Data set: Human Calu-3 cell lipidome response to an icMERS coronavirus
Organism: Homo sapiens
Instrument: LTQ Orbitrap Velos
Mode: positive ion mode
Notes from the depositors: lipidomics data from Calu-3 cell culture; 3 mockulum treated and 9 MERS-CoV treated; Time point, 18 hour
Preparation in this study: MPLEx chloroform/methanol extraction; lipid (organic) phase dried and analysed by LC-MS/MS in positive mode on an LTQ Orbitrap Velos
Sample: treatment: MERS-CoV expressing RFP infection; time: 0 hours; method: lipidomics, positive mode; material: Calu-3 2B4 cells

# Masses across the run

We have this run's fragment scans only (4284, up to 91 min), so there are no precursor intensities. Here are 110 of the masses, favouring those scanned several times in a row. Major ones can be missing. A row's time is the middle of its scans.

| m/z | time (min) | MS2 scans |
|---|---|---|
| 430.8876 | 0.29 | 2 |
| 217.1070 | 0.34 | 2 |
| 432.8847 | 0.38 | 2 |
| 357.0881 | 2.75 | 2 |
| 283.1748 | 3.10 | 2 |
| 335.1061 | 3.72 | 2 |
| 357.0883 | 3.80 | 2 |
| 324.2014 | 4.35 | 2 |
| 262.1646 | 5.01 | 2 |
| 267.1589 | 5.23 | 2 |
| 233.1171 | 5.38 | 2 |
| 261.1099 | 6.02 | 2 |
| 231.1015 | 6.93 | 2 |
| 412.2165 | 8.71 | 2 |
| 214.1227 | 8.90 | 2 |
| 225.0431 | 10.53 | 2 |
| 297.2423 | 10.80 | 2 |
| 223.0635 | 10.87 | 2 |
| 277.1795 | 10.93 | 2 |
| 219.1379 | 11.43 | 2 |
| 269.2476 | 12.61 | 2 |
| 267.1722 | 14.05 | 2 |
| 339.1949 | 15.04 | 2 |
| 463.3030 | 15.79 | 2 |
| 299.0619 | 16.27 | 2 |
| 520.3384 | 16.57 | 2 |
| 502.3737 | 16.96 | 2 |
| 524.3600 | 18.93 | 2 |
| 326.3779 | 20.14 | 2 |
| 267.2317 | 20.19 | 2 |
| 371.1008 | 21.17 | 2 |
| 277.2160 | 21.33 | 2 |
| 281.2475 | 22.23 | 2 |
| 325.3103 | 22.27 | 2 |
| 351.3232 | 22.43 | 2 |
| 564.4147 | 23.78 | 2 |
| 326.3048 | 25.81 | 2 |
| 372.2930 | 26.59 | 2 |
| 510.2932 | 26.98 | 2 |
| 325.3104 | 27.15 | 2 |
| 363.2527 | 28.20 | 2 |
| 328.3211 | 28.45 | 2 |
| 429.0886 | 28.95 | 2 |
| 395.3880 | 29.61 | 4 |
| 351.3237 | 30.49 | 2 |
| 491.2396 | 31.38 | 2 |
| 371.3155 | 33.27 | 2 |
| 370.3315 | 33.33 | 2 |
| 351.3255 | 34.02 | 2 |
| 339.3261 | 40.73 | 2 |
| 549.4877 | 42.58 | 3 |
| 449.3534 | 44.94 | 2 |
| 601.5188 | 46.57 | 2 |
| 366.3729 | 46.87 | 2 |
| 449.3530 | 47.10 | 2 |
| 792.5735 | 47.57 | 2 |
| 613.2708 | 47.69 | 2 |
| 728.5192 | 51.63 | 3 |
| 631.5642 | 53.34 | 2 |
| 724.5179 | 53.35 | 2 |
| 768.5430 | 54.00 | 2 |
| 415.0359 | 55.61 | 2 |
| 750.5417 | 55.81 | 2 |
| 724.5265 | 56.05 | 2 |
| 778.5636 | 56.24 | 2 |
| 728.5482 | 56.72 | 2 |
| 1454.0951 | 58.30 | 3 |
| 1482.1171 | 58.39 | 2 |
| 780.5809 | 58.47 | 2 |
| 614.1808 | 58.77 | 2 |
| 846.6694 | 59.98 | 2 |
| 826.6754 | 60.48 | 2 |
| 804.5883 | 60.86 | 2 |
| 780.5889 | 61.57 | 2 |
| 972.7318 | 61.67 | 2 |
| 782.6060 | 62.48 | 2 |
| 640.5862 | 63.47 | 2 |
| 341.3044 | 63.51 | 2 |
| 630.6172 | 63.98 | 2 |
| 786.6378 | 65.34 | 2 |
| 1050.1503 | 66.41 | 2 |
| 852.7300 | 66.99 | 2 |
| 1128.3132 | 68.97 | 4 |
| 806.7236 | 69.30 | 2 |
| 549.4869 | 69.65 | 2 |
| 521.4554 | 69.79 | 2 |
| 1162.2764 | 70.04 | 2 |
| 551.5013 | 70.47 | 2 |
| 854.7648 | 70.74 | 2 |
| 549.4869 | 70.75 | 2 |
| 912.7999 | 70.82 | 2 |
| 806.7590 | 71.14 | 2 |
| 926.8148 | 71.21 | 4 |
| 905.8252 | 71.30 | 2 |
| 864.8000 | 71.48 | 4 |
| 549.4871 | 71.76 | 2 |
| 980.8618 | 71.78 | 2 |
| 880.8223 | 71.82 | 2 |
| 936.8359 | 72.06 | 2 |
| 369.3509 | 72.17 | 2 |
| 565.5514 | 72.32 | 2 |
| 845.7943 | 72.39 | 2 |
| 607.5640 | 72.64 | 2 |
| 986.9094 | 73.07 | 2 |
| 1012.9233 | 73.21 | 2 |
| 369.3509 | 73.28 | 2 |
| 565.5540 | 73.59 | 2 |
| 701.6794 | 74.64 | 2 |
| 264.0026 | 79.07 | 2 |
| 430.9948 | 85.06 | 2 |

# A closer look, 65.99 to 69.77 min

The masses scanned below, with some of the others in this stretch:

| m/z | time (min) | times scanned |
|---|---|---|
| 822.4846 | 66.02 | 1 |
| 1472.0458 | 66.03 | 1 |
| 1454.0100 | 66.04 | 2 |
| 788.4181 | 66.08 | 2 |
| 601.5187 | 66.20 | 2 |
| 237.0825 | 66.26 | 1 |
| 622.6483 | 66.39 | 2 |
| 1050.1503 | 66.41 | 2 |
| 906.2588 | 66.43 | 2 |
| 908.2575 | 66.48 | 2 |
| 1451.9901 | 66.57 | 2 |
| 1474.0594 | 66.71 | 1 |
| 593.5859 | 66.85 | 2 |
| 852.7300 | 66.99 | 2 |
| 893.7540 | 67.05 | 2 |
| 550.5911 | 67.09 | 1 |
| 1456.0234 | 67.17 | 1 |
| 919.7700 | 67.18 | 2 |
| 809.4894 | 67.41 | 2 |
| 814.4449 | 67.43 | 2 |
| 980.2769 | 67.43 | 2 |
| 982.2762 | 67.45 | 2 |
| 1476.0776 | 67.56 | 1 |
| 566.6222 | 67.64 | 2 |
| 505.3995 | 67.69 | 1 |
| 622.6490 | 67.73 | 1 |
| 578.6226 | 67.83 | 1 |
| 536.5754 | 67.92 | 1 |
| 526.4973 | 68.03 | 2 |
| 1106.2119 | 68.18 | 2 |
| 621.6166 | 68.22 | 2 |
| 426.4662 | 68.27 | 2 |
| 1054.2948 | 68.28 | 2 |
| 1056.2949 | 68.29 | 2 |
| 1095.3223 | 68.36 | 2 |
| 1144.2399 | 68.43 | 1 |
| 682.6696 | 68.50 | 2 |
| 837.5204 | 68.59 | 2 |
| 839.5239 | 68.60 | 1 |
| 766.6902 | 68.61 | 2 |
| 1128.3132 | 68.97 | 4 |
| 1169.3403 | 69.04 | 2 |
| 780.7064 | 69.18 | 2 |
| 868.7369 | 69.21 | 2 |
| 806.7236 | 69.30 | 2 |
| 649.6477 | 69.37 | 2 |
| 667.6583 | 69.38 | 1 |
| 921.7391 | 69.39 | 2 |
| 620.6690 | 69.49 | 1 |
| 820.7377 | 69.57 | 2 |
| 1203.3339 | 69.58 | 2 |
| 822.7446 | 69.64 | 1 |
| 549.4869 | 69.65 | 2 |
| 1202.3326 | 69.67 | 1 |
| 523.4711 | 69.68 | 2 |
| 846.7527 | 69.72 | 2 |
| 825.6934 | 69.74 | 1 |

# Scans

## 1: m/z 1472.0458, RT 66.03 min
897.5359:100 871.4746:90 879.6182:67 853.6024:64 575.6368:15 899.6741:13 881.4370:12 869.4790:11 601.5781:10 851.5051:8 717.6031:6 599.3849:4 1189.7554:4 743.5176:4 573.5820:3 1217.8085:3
Ion formula probably C81H150NO17P2+. What was isolated is the M+1 isotope of that ion.

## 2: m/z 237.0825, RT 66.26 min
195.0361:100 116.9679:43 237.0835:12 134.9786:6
Likely inorganic or metal-containing ion. Confidence 0.93.

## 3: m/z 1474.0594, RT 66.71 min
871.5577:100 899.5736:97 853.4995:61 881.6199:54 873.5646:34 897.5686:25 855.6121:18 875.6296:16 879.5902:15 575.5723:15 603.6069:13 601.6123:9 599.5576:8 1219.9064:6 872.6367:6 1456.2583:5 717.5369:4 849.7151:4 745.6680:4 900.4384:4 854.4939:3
Ion formula probably C81H152NO17P2+. What was isolated is the M+1 isotope of that ion.

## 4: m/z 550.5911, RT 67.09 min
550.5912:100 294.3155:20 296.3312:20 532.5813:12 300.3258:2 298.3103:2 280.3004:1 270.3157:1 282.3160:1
Composition C37H76NO+; not identified further. Confidence 0.95.
Annotated peaks:
- m/z 550.5912 C37H76NO+ precursor
- m/z 532.5813 C37H74N+ (H2O lost)
- m/z 300.3258 C19H42NO+
- m/z 298.3103 C19H40NO+
- m/z 296.3312 C20H42N+
- m/z 294.3155 C20H40N+

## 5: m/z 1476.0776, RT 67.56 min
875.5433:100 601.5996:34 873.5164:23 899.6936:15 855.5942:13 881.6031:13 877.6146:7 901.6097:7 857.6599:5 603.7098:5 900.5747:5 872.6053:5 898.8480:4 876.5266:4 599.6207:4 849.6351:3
Ion formula probably C81H154NO17P2+. What was isolated is the M+1 isotope of that ion.

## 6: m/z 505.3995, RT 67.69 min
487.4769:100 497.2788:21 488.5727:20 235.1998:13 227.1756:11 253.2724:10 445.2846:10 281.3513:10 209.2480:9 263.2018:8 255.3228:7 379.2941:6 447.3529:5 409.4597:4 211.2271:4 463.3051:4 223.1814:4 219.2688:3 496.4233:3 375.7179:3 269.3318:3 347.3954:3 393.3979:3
Ion formula probably C30H53N2O4+. This scan alone may not settle the call.

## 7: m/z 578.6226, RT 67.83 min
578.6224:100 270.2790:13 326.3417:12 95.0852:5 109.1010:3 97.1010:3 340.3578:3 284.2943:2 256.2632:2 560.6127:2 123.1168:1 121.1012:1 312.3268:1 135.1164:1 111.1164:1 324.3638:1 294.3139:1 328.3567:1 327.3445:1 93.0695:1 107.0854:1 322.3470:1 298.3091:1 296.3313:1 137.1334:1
Ion C39H80NO+, likely [M+H]+ of C39H79NO; structure open. Confidence 0.96. Class: Fatty Acyls.
Annotated peaks:
- m/z 578.6224 C39H80NO+ precursor
- m/z 560.6127 C39H78N+ (H2O lost)
- m/z 340.3578 C22H46NO+
- m/z 328.3567 C21H46NO+
- m/z 326.3417 C21H44NO+
- m/z 324.3638 C22H46N+
- m/z 322.3470 C22H44N+
- m/z 312.3268 C20H42NO+
- m/z 298.3091 C19H40NO+
- m/z 296.3313 C20H42N+
- m/z 284.2943 C18H38NO+
- m/z 270.2790 C17H36NO+
- m/z 256.2632 C16H34NO+
- m/z 137.1334 C10H17+
- m/z 135.1164 C10H15+
- m/z 123.1168 C9H15+
- m/z 121.1012 C9H13+
- m/z 111.1164 C8H15+
- m/z 109.1010 C8H13+
- m/z 107.0854 C8H11+
- m/z 97.1010 C7H13+
- m/z 95.0852 C7H11+
- m/z 93.0695 C7H9+
Candidates for C39H79NO [M+H]+, with the chance of each:
- N-octadecylhenicosanamide, CCCCCCCCCCCCCCCCCCCCC(=O)NCCCCCCCCCCCCCCCCCC, p=0.15
- nonatriacontanamide, CCCCCCCCCCCCCCCCCCCCCCCCCCCCCCCCCCCCCCC(N)=O, p=0.09
- none of these, p=0.76

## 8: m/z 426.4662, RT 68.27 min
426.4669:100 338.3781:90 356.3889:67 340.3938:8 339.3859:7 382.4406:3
Composition C28H60NO+; not identified further. Confidence 0.98. Class: Organonitrogen compounds.
Annotated peaks:
- m/z 426.4669 C28H60NO+ precursor
- m/z 356.3889 C23H50NO+ (C5H10 lost)
- m/z 340.3938 C23H50N+ (C5H10O lost)
- m/z 338.3781 C23H48N+ (C5H12O lost)

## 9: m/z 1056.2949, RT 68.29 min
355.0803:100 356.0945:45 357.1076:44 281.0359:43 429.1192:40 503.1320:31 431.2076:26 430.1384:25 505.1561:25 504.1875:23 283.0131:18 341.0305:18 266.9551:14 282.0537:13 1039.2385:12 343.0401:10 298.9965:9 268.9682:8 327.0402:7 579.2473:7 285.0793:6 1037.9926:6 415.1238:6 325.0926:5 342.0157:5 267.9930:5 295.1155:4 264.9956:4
Likely siloxane background ion. This scan alone may not settle the call. Confidence 0.93.

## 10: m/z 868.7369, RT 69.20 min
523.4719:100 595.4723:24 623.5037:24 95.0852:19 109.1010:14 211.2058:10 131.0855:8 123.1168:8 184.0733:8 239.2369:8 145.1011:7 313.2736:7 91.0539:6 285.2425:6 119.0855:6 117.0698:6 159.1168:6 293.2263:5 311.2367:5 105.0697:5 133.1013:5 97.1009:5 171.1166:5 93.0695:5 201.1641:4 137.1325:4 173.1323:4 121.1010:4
triacylglycerol; TG 52:6; C55H94O6; [M+NH4]+.
Annotated peaks:
- m/z 623.5037 C41H67O4+
- m/z 595.4723 C39H63O4+
- m/z 523.4719 C33H63O4+
- m/z 313.2736 C19H37O3+
- m/z 311.2367 C22H31O+
- m/z 293.2263 C22H29+
- m/z 285.2425 C17H33O3+
- m/z 239.2369 C16H31O+
- m/z 211.2058 C14H27O+
- m/z 201.1641 C15H21+
- m/z 173.1323 C13H17+
- m/z 171.1166 C13H15+
- m/z 159.1168 C12H15+
- m/z 145.1011 C11H13+
- m/z 137.1325 C10H17+
- m/z 133.1013 C10H13+
- m/z 131.0855 C10H11+
- m/z 123.1168 C9H15+
- m/z 119.0855 C9H11+
- m/z 117.0698 C9H9+
- m/z 109.1010 C8H13+
- m/z 105.0697 C8H9+
- m/z 97.1009 C7H13+
- m/z 95.0852 C7H11+
- m/z 93.0695 C7H9+
- m/z 91.0539 C7H7+

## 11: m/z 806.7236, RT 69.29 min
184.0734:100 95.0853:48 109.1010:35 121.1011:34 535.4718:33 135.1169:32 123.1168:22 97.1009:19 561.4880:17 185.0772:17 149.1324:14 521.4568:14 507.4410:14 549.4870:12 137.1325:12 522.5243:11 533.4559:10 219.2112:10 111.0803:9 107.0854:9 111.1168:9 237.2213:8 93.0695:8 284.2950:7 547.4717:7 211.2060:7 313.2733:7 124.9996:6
[M+NH4]+ of TG 47:2, C50H92O6 (rule-based lipid annotation).
Annotated peaks:
- m/z 561.4880 C36H65O4+
- m/z 549.4870 C35H65O4+
- m/z 547.4717 C35H63O4+
- m/z 535.4718 C34H63O4+
- m/z 533.4559 C34H61O4+
- m/z 522.5243 C34H68NO2+
- m/z 521.4568 C33H61O4+
- m/z 507.4410 C32H59O4+
- m/z 313.2733 C19H37O3+
- m/z 284.2950 C18H38NO+
- m/z 237.2213 C16H29O+
- m/z 219.2112 C16H27+
- m/z 211.2060 C14H27O+
- m/z 149.1324 C11H17+
- m/z 137.1325 C10H17+
- m/z 135.1169 C10H15+
- m/z 123.1168 C9H15+
- m/z 121.1011 C9H13+
- m/z 111.1168 C8H15+
- m/z 111.0803 C7H11O+
- m/z 109.1010 C8H13+
- m/z 107.0854 C8H11+
- m/z 97.1009 C7H13+
- m/z 95.0853 C7H11+
- m/z 93.0695 C7H9+

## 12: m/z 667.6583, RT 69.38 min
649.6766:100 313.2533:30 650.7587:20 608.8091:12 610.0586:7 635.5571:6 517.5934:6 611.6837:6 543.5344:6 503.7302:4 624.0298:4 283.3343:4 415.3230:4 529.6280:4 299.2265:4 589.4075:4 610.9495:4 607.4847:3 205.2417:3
Ion formula probably C43H87O4+. This scan alone may not settle the call.

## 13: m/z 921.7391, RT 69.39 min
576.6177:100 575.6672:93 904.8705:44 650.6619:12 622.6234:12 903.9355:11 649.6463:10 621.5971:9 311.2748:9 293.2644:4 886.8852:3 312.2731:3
Ion formula probably C54H102N2O7P+. Another ion of the same compound would help confirm this.

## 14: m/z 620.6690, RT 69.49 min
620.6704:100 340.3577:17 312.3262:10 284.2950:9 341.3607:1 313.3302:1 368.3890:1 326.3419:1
Ion formula probably C42H86NO+. Confidence 0.67.
Annotated peaks:
- m/z 620.6704 C42H86NO+ precursor
- m/z 368.3890 C24H50NO+
- m/z 340.3577 C22H46NO+
- m/z 312.3262 C20H42NO+
- m/z 284.2950 C18H38NO+

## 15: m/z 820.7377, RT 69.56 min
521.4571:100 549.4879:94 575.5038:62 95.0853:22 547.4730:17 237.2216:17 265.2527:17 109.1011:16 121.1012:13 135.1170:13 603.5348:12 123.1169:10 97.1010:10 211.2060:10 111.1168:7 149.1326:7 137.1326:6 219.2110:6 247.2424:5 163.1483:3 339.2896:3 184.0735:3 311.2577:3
Level 3: TG 48:2 | C51H94O6 | [M+NH4]+.
Annotated peaks:
- m/z 603.5348 C39H71O4+
- m/z 575.5038 C37H67O4+
- m/z 549.4879 C35H65O4+
- m/z 547.4730 C35H63O4+
- m/z 521.4571 C33H61O4+
- m/z 265.2527 C18H33O+
- m/z 247.2424 C18H31+
- m/z 237.2216 C16H29O+
- m/z 219.2110 C16H27+
- m/z 211.2060 C14H27O+
- m/z 149.1326 C11H17+
- m/z 137.1326 C10H17+
- m/z 135.1170 C10H15+
- m/z 123.1169 C9H15+
- m/z 121.1012 C9H13+
- m/z 111.1168 C8H15+
- m/z 109.1011 C8H13+
- m/z 97.1010 C7H13+
- m/z 95.0853 C7H11+

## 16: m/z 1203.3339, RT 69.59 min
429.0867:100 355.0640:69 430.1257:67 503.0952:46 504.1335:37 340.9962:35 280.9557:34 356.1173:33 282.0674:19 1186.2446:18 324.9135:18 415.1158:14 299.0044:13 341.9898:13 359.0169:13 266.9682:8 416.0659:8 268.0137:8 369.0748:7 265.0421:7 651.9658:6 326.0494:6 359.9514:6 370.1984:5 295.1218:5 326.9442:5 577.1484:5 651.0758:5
Likely siloxane background ion. This scan alone may not settle the call. Confidence 0.93.

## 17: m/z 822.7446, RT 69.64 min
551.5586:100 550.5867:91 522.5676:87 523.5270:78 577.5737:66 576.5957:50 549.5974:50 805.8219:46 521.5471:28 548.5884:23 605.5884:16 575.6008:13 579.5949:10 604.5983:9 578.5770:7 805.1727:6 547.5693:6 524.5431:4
Ion formula probably C51H98NO6+. What was isolated is the M+2 isotope of that ion.

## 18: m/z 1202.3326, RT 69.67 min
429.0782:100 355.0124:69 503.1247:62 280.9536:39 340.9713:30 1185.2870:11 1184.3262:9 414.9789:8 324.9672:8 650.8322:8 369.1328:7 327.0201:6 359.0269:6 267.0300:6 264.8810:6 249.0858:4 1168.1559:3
Likely siloxane background ion. This scan alone may not settle the call. Confidence 0.93.

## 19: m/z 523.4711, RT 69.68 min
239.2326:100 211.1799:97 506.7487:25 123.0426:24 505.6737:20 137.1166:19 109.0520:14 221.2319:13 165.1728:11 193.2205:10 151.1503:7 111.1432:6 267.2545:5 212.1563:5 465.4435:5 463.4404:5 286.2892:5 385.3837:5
Composition C33H63O4+; not identified further. This scan alone may not settle the call.

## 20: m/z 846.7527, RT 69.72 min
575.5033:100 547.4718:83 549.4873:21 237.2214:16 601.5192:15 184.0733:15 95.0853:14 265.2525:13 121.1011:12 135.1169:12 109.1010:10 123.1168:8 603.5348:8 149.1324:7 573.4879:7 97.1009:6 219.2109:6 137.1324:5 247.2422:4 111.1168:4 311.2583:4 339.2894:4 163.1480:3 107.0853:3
triacylglycerol; TG 50:3; C53H96O6; [M+NH4]+.
Annotated peaks:
- m/z 603.5348 C39H71O4+
- m/z 601.5192 C39H69O4+
- m/z 575.5033 C37H67O4+
- m/z 573.4879 C37H65O4+
- m/z 549.4873 C35H65O4+
- m/z 547.4718 C35H63O4+
- m/z 311.2583 C19H35O3+
- m/z 265.2525 C18H33O+
- m/z 247.2422 C18H31+
- m/z 237.2214 C16H29O+
- m/z 219.2109 C16H27+
- m/z 149.1324 C11H17+
- m/z 137.1324 C10H17+
- m/z 135.1169 C10H15+
- m/z 123.1168 C9H15+
- m/z 121.1011 C9H13+
- m/z 111.1168 C8H15+
- m/z 109.1010 C8H13+
- m/z 97.1009 C7H13+
- m/z 95.0853 C7H11+

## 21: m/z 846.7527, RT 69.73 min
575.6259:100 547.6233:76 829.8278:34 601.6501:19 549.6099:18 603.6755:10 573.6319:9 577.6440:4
Composition C53H100NO6+; not identified further. This scan alone may not settle the call.

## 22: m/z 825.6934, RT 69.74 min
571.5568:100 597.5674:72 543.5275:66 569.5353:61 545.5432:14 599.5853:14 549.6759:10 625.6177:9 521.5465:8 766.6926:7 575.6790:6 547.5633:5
Composition C51H94NaO6+; not identified further. This scan alone may not settle the call.

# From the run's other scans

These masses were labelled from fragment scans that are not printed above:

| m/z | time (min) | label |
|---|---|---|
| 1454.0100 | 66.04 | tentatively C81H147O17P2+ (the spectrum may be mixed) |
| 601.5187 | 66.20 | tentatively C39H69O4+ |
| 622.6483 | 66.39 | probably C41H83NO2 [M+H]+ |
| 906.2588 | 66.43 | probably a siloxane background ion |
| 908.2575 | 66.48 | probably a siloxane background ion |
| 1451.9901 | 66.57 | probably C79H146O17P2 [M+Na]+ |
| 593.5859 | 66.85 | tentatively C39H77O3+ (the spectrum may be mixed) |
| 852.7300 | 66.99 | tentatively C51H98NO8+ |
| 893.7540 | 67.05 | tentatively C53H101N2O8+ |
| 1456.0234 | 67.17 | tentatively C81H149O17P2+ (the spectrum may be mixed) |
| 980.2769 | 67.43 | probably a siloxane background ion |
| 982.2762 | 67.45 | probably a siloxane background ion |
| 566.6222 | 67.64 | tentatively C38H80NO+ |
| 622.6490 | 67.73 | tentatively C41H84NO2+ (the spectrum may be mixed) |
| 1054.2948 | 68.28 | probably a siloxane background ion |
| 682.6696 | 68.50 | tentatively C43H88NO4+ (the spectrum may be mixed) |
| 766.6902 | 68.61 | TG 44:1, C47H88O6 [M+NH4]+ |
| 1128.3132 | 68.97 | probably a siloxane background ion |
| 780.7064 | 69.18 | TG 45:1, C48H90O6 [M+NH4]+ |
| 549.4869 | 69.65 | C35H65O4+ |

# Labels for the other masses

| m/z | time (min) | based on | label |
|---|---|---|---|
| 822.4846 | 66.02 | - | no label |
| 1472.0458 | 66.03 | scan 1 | perhaps an isotope peak of C81H150NO17P2+ |
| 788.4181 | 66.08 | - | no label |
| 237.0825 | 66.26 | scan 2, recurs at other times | probably an inorganic or metal-containing ion (perhaps background, or a peak's tail) |
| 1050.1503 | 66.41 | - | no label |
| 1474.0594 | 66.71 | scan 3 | perhaps an isotope peak of C81H152NO17P2+ |
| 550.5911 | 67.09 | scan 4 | C37H76NO+ |
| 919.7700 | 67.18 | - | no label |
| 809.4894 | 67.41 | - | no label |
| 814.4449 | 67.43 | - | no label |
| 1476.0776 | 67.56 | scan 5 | perhaps an isotope peak of C81H154NO17P2+ |
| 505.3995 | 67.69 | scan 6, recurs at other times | tentatively C30H53N2O4+ (perhaps background, or a peak's tail) |
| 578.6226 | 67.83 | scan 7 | probably C39H79NO [M+H]+ |
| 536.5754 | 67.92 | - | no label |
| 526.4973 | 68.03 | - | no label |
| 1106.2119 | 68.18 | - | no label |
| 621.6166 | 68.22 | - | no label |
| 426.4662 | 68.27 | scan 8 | C28H60NO+ |
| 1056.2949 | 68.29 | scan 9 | probably a siloxane background ion |
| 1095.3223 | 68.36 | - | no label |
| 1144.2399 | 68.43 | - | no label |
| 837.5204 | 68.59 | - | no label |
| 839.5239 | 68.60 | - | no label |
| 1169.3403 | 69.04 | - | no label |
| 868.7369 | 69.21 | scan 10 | TG 52:6, C55H94O6 [M+NH4]+ |
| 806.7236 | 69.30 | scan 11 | TG 47:2, C50H92O6 [M+NH4]+ |
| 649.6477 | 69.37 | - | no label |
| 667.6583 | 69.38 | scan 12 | tentatively C43H87O4+ |
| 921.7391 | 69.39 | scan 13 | tentatively C54H102N2O7P+ |
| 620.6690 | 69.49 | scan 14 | tentatively C42H86NO+ |
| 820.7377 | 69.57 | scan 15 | TG 48:2, C51H94O6 [M+NH4]+ |
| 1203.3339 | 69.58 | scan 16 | probably a siloxane background ion |
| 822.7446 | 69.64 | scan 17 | perhaps an isotope peak of C51H98NO6+ |
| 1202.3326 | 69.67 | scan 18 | probably a siloxane background ion |
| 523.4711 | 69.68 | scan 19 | probably C33H63O4+ |
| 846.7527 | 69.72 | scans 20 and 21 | TG 50:3, C53H96O6 [M+NH4]+ |
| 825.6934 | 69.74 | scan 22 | probably C51H94NaO6+ |